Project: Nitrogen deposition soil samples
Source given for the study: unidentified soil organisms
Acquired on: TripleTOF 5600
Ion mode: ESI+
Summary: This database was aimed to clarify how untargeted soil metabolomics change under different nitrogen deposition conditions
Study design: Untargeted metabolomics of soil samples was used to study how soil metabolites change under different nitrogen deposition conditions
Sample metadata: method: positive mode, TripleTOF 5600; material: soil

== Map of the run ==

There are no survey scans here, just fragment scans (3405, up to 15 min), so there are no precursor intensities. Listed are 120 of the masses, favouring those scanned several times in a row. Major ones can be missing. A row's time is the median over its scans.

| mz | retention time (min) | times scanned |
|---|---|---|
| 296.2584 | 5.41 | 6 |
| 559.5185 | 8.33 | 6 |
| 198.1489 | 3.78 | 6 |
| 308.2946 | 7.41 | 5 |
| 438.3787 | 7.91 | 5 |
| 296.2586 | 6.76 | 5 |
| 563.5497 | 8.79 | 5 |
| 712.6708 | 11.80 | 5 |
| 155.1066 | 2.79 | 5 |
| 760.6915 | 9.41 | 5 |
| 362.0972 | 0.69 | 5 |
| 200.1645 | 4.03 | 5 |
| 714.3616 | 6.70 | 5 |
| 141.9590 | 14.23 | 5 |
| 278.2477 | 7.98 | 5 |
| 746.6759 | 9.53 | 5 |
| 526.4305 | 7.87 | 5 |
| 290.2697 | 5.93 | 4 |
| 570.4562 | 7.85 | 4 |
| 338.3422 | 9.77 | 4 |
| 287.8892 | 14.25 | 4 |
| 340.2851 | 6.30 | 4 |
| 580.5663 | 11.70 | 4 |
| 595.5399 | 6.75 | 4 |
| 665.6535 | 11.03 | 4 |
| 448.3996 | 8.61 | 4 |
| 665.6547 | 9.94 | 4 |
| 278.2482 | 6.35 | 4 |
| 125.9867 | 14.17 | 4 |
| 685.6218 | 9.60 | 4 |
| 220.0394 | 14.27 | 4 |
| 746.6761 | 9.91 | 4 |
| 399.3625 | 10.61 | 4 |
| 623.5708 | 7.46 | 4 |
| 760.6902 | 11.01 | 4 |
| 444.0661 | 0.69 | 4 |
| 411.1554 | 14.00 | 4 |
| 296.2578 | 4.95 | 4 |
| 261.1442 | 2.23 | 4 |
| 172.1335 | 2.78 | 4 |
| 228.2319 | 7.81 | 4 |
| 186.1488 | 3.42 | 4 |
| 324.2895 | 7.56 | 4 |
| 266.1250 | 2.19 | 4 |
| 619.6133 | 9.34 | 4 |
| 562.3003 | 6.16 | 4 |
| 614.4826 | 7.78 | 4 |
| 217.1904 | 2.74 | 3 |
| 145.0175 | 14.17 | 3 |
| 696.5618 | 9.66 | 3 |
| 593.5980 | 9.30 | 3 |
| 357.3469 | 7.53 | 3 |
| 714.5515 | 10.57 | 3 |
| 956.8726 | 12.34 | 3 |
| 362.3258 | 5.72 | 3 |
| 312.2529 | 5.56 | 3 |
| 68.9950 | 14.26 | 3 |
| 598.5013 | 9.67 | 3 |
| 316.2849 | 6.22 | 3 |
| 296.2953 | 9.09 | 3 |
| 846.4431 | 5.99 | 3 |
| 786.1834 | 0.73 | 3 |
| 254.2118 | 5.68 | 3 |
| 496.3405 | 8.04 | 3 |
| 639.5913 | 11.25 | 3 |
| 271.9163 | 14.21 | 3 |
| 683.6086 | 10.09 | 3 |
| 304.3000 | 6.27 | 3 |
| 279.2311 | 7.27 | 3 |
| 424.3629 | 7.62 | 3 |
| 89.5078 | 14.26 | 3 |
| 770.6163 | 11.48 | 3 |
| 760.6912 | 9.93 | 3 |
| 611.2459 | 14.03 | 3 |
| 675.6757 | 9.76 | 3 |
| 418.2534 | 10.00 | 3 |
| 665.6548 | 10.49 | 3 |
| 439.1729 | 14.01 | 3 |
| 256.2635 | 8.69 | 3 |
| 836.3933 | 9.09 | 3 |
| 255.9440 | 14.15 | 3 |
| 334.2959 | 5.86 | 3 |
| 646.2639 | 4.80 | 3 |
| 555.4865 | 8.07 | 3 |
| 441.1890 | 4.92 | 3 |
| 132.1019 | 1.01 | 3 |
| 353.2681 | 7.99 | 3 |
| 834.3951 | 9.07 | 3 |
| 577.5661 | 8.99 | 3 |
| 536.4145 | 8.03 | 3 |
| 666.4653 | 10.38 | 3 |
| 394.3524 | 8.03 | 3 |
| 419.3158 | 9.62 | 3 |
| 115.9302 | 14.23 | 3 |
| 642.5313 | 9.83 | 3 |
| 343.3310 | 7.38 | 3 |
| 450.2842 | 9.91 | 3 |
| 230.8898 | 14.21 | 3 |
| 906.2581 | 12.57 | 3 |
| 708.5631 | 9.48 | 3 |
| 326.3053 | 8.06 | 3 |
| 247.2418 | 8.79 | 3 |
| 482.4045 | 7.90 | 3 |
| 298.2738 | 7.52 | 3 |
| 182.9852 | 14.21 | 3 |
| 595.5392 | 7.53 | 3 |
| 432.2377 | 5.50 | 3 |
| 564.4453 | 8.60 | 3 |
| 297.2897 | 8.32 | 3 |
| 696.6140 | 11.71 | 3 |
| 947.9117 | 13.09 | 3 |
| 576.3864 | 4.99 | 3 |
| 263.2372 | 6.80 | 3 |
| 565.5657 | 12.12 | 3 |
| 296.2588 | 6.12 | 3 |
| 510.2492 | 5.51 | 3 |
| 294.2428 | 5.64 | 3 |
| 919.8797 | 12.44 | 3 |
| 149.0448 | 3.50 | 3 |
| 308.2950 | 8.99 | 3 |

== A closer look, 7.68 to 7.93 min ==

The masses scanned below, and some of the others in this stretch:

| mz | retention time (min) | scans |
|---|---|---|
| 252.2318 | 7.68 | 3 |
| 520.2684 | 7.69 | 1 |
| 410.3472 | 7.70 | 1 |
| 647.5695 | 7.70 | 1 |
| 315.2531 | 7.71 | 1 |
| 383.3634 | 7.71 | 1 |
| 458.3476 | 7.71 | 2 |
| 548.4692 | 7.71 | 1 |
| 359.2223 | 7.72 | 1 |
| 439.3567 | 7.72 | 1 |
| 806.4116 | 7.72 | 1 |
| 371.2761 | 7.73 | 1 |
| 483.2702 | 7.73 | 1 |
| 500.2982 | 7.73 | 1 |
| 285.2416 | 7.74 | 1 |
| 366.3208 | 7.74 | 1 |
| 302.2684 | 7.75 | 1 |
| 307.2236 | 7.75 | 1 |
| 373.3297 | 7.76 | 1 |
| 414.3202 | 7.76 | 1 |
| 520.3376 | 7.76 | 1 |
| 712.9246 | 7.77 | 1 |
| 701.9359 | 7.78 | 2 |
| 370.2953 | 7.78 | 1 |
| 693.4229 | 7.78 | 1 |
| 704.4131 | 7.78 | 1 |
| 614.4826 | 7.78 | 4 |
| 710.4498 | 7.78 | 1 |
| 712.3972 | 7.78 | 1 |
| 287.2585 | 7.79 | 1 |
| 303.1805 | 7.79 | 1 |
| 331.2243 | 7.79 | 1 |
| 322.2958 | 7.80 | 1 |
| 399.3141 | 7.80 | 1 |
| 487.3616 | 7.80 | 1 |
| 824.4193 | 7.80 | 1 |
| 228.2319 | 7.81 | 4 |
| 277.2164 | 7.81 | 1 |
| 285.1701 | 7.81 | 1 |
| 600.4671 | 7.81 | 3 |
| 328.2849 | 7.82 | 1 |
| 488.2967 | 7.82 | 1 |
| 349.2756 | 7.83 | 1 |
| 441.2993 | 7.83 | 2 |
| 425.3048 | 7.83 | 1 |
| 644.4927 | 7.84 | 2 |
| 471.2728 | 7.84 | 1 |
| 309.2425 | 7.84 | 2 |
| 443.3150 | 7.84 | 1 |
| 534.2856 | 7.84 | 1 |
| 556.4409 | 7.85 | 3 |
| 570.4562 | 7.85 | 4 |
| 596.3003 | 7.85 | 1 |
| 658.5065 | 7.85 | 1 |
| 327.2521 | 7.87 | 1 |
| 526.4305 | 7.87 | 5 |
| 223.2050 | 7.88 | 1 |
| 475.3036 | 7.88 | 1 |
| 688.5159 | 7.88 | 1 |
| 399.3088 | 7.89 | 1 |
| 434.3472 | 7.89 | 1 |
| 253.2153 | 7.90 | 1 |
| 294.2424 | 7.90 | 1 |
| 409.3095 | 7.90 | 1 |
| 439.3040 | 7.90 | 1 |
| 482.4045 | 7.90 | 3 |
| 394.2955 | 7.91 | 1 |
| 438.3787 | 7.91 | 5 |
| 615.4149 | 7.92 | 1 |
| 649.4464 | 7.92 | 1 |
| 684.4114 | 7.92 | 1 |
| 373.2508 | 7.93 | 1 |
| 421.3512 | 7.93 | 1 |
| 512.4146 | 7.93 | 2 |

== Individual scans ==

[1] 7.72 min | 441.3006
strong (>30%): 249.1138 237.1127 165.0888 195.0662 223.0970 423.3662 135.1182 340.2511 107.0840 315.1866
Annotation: Fragments with one fitting formula: 135.1182 C10H15+.

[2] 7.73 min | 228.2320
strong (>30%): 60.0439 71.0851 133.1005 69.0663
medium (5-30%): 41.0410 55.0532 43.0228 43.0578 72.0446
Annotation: Fragments with one fitting formula: 72.0446 C3H6NO+, 71.0851 C5H11+, 60.0439 C2H6NO+, 55.0532 C4H7+.

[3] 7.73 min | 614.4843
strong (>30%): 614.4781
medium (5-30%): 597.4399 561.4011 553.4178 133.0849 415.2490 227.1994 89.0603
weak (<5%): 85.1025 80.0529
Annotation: Best ion formula, uncertain: C31H68NO10+.

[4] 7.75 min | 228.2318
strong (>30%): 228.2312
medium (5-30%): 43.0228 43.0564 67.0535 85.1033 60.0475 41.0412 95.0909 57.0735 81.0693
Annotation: Ion formula C14H30NO+; adduct and structure open. A better scan would help confirm this.

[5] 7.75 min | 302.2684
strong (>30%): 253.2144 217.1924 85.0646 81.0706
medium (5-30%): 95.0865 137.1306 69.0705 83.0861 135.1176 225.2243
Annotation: Likely formula C17H32O3 ([M+NH4]+, ion C17H36NO3+). Estimated probability 0.95. Likely class: Fatty Acyls.
Possible structures for C17H32O3 [M+NH4]+ (probability): 0.27 methyl 12-oxohexadecanoate, CCCCC(=O)CCCCCCCCCCC(=O)OC; 0.73 other
Fragment ions: 69.0705: C5H9+; 81.0706: C6H9+; 83.0861: C6H11+; 85.0646: C5H9O+; 95.0865: C7H11+; 135.1176: C10H15+; 253.2144: C16H29O2+

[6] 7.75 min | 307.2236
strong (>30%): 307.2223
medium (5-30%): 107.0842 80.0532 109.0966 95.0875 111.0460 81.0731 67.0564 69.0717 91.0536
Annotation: Appears at about the same time as scan 5, and the two masses fit one molecule, C17H32O3, as [M+NH4]+ there and [M+Na]+ here. The ion is then C17H32NaO3+.

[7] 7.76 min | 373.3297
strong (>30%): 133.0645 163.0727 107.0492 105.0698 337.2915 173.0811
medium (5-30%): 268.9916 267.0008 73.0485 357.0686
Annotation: Fragments with one fitting formula: 105.0698 C8H9+.

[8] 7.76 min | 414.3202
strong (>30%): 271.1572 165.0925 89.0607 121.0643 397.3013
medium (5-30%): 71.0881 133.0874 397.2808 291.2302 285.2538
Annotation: Ion formula C23H44NO5+; adduct and structure open. A better scan would help confirm this.

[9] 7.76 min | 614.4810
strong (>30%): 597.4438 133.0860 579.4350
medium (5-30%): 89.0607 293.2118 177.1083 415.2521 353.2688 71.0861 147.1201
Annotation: Ion formula C31H68NO10+; adduct and structure open. A better scan would help confirm this.

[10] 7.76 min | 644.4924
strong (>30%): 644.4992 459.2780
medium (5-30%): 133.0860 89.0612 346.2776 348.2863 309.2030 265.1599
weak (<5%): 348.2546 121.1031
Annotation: Likely formula C32H66O11 ([M+NH4]+, ion C32H70NO11+). Estimated probability 0.76.
Possible structures for C32H66O11 [M+NH4]+ (probability): 0.49 CCCCCCCCCCCCOCCOCCOCCOCCOCCOCCOCCOCCOCCOCCO; 0.51 other
Fragment ions: 89.0612: C4H9O2+; 133.0860: C6H13O3+; 265.1599: C19H21O+; 309.2030: C18H29O4+; 348.2546: C21H34NO3+; 459.2780: C20H43O11+; 644.4992: C32H70NO11+ precursor

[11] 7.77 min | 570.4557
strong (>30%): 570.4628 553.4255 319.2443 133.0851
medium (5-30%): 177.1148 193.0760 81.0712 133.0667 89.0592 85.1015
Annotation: Best ion formula, uncertain: C29H64NO9+. A better scan would help confirm this. Estimated probability 0.80.
Fragment ions: 81.0712: C6H9+; 85.1015: C6H13+; 89.0592: C4H9O2+; 133.0851: C6H13O3+; 553.4255: C29H61O9+; 570.4628: C29H64NO9+ precursor

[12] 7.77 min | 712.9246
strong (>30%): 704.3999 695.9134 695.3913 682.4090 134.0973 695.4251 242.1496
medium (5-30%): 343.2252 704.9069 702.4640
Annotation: Fragments with one fitting formula: 134.0973 C9H12N+.

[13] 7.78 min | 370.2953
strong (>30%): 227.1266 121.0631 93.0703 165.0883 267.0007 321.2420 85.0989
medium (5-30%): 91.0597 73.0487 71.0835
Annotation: Best ion formula, uncertain: C21H40NO4+. A better scan would help confirm this. Much of the strong signal is not assigned to this ion.

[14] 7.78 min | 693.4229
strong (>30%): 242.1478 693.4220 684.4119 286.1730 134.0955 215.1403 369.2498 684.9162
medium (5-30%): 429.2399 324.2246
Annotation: Unknown.

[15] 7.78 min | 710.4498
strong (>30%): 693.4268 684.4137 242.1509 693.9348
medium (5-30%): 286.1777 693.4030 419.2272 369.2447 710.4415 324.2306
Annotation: Precursor loses NH3 to 693.4268.

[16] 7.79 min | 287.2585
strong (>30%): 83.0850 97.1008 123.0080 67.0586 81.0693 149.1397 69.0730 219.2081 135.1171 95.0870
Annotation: Best ion formula, uncertain: C17H35O3+. Estimated probability 0.83.
Possible structures for C17H34O3 [M+H]+ (probability): 0.15 methyl 11-hydroxyhexadecanoate, CCCCCC(O)CCCCCCCCCC(=O)OC; 0.06 Methyl 16-hydroxyhexadecanoate, COC(=O)CCCCCCCCCCCCCCCO; 0.03 7-hydroxyheptadecanoic acid, CCCCCCCCCCC(O)CCCCCC(=O)O; 0.76 other
Fragment ions: 81.0693: C6H9+; 83.0850: C6H11+; 95.0870: C7H11+; 97.1008: C7H13+; 135.1171: C10H15+

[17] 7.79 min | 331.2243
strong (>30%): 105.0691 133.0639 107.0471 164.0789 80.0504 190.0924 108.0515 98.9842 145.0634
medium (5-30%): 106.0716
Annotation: Fragments with one fitting formula: 80.0504 C5H6N+.

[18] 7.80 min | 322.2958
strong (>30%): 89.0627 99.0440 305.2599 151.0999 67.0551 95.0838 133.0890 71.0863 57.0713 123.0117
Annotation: Best ion formula, uncertain: C17H40NO4+. A better scan would help confirm this.

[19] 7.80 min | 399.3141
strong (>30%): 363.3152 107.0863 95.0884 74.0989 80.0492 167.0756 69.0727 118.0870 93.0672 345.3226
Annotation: Best ion formula, uncertain: C23H43O5+. A better scan would help confirm this.

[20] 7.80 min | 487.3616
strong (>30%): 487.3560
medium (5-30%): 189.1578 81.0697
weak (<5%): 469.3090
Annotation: Best ion formula, uncertain: C25H52NaO7+. This ion alone may not settle the call.

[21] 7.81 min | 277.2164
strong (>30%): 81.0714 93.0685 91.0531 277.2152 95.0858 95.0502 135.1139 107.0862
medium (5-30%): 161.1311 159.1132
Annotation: Ion formula C18H29O2+; adduct and structure open. Possibly formed in the source. Estimated probability 0.98.
Fragment ions: 91.0531: C7H7+; 93.0685: C7H9+; 95.0502: C6H7O+; 95.0858: C7H11+; 107.0862: C8H11+; 161.1311: C12H17+; 277.2152: C18H29O2+ precursor

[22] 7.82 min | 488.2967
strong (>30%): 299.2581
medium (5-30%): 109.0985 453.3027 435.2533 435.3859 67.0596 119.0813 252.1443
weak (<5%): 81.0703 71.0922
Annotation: Best ion formula, uncertain: C21H47NO9P+. This ion alone may not settle the call. Estimated probability 0.83.
Fragment ions: 81.0703: C6H9+; 252.1443: C10H22NO6+; 299.2581: C18H35O3+; 435.2533: C21H40O7P+

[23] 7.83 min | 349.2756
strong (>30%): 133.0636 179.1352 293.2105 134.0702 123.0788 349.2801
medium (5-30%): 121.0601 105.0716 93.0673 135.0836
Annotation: Best ion formula, uncertain: C22H37O3+. A better scan would help confirm this.

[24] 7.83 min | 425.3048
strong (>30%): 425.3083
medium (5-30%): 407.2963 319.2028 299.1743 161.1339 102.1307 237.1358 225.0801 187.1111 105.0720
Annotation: Best ion formula, uncertain: C28H41O3+. A better scan would help confirm this.

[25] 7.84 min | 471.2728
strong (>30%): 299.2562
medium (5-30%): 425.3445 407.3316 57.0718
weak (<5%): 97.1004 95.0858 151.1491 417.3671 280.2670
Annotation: Probably LPG 15:0, C21H43O9P, as [M+H]+. Estimated probability 0.76.
Fragment ions: 95.0858: C7H11+; 97.1004: C7H13+; 299.2562: C18H35O3+

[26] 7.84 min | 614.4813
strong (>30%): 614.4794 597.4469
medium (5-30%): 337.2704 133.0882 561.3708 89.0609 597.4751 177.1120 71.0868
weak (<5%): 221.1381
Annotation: Ion formula C31H68NO10+; adduct and structure open.

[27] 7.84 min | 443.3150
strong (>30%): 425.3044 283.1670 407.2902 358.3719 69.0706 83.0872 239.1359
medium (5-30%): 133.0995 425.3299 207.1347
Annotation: Best ion formula, uncertain: C28H43O4+.

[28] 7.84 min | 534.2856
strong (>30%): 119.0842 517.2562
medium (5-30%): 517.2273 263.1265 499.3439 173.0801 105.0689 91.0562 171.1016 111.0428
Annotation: Precursor loses NH3 to 517.2562. Formula candidates: C27H45NNaO6S+ 0.21.

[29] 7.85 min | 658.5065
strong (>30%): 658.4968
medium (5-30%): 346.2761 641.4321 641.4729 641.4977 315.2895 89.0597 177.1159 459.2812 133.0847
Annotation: Fragments with one fitting formula: 89.0597 C4H9O2+. Commonly read as 89.0597 (polyethylene glycol unit), though other structures fit.

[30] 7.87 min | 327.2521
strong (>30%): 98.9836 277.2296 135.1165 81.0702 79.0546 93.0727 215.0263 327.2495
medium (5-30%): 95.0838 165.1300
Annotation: Best ion formula, uncertain: C19H35O4+. Much of the strong signal is not assigned to this ion.

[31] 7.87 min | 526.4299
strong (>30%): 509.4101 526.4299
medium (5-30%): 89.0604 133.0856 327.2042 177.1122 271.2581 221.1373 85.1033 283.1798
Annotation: Ion formula C27H60NO8+; adduct and structure open. A better scan would help confirm this.

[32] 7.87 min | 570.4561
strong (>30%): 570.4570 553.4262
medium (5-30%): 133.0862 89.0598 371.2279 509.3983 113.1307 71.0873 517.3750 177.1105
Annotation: Likely formula C29H60O9 ([M+NH4]+, ion C29H64NO9+). Estimated probability 0.90. Likely class: Organooxygen compounds. A better scan would help confirm this.
Possible structures for C29H60O9 [M+NH4]+ (probability): 0.27 CCCCCCCCCCCCCOCCOCCOCCOCCOCCOCCOCCOCCO; 0.06 CC(C)CCCCCCCCCCOCCOCCOCCOCCOCCOCCOCCOCCO; 0.67 other
Fragment ions: 89.0598: C4H9O2+; 133.0862: C6H13O3+; 177.1105: C8H17O4+; 371.2279: C16H35O9+; 553.4262: C29H61O9+; 570.4570: C29H64NO9+ precursor

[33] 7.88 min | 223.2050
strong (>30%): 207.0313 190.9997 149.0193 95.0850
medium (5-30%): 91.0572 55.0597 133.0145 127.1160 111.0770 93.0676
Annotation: Reads as siloxane background ion. Estimated probability 0.95.

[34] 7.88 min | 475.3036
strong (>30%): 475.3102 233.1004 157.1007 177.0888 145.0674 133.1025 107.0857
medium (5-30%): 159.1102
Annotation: Best ion formula, uncertain: C28H43O6+. Estimated probability 0.56.
Possible structures for C28H42O6 [M+H]+ (probability): 0.49 Ambruticin, CCC1OC(C(C)=CC(C)C=CC2C(C)C2C=CC2OC(CC(=O)O)CC(O)C2O)CC=C1C; 0.51 other
Fragment ions: 107.0857: C8H11+; 133.1025: C10H13+; 157.1007: C12H13+; 233.1004: C10H17O6+; 475.3102: C28H43O6+ precursor

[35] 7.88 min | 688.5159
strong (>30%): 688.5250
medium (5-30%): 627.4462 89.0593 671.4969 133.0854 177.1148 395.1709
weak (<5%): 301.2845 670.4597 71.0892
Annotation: Ion formula C34H74NO12+; adduct and structure open. Estimated probability 0.91. Likely class: Organooxygen compounds. A better scan would help confirm this.
Fragment ions: 89.0593: C4H9O2+; 133.0854: C6H13O3+; 671.4969: C34H71O12+; 688.5250: C34H74NO12+ precursor

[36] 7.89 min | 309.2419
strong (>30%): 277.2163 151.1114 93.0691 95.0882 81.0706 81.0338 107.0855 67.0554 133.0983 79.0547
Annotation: Probably FA 18:3;O methyl ester, C19H32O3, as [M+H]+. Estimated probability 0.72.
Fragment ions: 67.0554: C5H7+; 79.0547: C6H7+; 81.0338: C5H5O+; 81.0706: C6H9+; 93.0691: C7H9+; 107.0855: C8H11+; 151.1114: C10H15O+; 277.2163: C18H29O2+

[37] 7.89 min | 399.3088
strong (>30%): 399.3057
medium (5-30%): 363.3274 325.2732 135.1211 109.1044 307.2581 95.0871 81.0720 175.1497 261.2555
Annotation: Not annotated.

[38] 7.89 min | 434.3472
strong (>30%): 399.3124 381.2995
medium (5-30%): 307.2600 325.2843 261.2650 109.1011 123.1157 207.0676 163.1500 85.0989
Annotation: Likely formula C23H44O6 ([M+NH4]+, ion C23H48NO6+). Estimated probability 0.96.
Fragment ions: 109.1011: C8H13+; 123.1157: C9H15+; 307.2600: C20H35O2+; 381.2995: C23H41O4+; 399.3124: C23H43O5+

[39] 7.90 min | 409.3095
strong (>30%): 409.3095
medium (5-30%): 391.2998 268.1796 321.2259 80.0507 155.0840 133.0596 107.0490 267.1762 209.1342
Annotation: Best ion formula, uncertain: C28H41O2+.

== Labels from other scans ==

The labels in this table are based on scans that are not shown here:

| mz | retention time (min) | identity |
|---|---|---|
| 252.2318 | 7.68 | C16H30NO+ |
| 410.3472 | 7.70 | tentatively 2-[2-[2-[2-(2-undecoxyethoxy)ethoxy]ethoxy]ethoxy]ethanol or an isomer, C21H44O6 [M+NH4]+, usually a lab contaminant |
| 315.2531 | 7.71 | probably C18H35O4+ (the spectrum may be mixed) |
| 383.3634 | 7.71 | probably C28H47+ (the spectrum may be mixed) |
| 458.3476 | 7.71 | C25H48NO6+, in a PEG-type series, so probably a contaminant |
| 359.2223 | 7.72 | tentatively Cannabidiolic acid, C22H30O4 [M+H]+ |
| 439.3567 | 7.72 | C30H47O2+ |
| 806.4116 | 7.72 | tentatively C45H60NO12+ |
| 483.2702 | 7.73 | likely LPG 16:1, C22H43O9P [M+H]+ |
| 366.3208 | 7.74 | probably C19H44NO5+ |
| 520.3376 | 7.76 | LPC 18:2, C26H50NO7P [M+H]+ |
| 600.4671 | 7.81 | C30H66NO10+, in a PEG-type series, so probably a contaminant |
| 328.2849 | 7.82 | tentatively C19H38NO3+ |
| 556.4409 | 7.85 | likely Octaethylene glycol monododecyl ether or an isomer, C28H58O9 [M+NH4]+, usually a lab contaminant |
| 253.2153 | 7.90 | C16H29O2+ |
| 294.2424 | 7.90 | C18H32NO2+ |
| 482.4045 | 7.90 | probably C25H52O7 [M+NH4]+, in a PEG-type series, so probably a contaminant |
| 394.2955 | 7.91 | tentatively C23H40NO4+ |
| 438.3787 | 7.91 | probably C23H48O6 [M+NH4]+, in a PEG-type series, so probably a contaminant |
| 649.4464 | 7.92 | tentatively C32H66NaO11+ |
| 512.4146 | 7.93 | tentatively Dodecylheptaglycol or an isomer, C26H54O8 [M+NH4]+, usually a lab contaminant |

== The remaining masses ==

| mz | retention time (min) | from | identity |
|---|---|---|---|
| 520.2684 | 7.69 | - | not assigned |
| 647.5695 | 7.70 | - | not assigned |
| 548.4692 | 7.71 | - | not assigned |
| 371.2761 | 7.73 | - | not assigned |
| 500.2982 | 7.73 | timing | probably [M+NH4]+ of the molecule that gives 483.2702 (likely LPG 16:1) |
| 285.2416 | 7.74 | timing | probably [M+H]+ of the molecule that gives 302.2684 (C17H32O3) |
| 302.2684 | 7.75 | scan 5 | probably C17H32O3 [M+NH4]+ |
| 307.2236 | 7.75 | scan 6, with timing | probably [M+Na]+ of the molecule that gives 302.2684 (C17H32O3) |
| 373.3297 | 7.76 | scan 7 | not assigned |
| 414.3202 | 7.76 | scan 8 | probably C23H44NO5+ |
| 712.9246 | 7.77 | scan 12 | not assigned |
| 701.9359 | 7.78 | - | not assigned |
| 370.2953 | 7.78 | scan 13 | tentatively C21H40NO4+ (the spectrum may be mixed) |
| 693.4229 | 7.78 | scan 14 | not assigned |
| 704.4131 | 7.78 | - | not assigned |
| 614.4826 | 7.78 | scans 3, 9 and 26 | tentatively C31H68NO10+, in a PEG-type series, so probably a contaminant |
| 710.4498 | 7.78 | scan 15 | not assigned |
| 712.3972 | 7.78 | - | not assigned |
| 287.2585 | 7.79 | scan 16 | tentatively C17H35O3+ |
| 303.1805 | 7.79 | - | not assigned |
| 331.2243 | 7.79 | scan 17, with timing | probably [M+Na]+ of the molecule that gives 309.2425 (likely FA 18:3;O methyl ester) |
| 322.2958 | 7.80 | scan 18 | tentatively C17H40NO4+ |
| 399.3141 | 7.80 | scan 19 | tentatively C23H43O5+ |
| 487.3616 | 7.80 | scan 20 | tentatively C25H52NaO7+ |
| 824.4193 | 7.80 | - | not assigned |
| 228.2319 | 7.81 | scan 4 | probably C14H30NO+ |
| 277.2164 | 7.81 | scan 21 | C18H29O2+ |
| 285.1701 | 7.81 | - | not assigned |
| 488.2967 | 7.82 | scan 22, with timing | probably [M+NH4]+ of the molecule that gives 471.2728 (likely LPG 15:0) |
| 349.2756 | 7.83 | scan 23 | tentatively C22H37O3+ |
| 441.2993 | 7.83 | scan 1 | not assigned |
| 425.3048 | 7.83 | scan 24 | tentatively C28H41O3+ |
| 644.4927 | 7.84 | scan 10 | probably C32H66O11 [M+NH4]+, in a PEG-type series, so probably a contaminant |
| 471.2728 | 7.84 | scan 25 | likely LPG 15:0, C21H43O9P [M+H]+ |
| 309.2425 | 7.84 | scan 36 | likely FA 18:3;O methyl ester, C19H32O3 [M+H]+ |
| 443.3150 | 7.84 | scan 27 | tentatively C28H43O4+ |
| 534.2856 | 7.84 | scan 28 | not assigned |
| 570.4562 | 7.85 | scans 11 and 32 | probably C29H60O9 [M+NH4]+, in a PEG-type series, so probably a contaminant |
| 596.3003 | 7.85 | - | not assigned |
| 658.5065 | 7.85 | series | likely an ethoxylated polymer, in a series 44.026 Da apart in neutral mass |
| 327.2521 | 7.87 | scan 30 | tentatively C19H35O4+ (the spectrum may be mixed) |
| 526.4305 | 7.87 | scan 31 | probably C27H60NO8+, in a PEG-type series, so probably a contaminant |
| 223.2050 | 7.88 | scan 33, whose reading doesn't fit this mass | not assigned |
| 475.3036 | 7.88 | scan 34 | tentatively C28H43O6+ |
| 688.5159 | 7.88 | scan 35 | probably C34H74NO12+, in a PEG-type series, so probably a contaminant |
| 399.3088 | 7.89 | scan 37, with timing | probably [M+H-H2O]+ of the molecule that gives 434.3472 (C23H44O6) |
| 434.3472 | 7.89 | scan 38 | probably C23H44O6 [M+NH4]+ |
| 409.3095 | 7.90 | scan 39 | tentatively C28H41O2+ |
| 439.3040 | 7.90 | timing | probably [M+Na]+ of the molecule that gives 434.3472 (C23H44O6) |
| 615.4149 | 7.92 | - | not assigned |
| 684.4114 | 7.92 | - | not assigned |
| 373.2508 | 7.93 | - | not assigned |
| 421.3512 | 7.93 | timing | probably [M+H]+ of the molecule that gives 438.3787 (C23H48O6), in a PEG-type series, so probably a contaminant |

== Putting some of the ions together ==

- At 7.73 min, 2 masses probably come from one molecule, likely LPG 16:1 (C22H43O9P): 483.2702 [M+H]+ and 500.2982 [M+NH4]+.
- At 7.75 min, 3 masses probably come from one molecule, C17H32O3: 302.2684 [M+NH4]+, 285.2416 [M+H]+ and 307.2236 [M+Na]+.
- At 7.84 min, 2 masses probably come from one molecule, likely LPG 15:0 (C21H43O9P): 471.2728 [M+H]+ and 488.2967 [M+NH4]+.
- At 7.84 min, 2 masses probably come from one molecule, likely FA 18:3;O methyl ester (C19H32O3): 309.2425 [M+H]+ and 331.2243 [M+Na]+.
- At 7.89 min, 3 masses probably come from one molecule, C23H44O6: 434.3472 [M+NH4]+, 439.3040 [M+Na]+ and 399.3088 [M+H-H2O]+.
- At 7.91 min, 2 masses probably come from one molecule, C23H48O6, in a PEG-type series, so probably a contaminant: 438.3787 [M+NH4]+ and 421.3512 [M+H]+.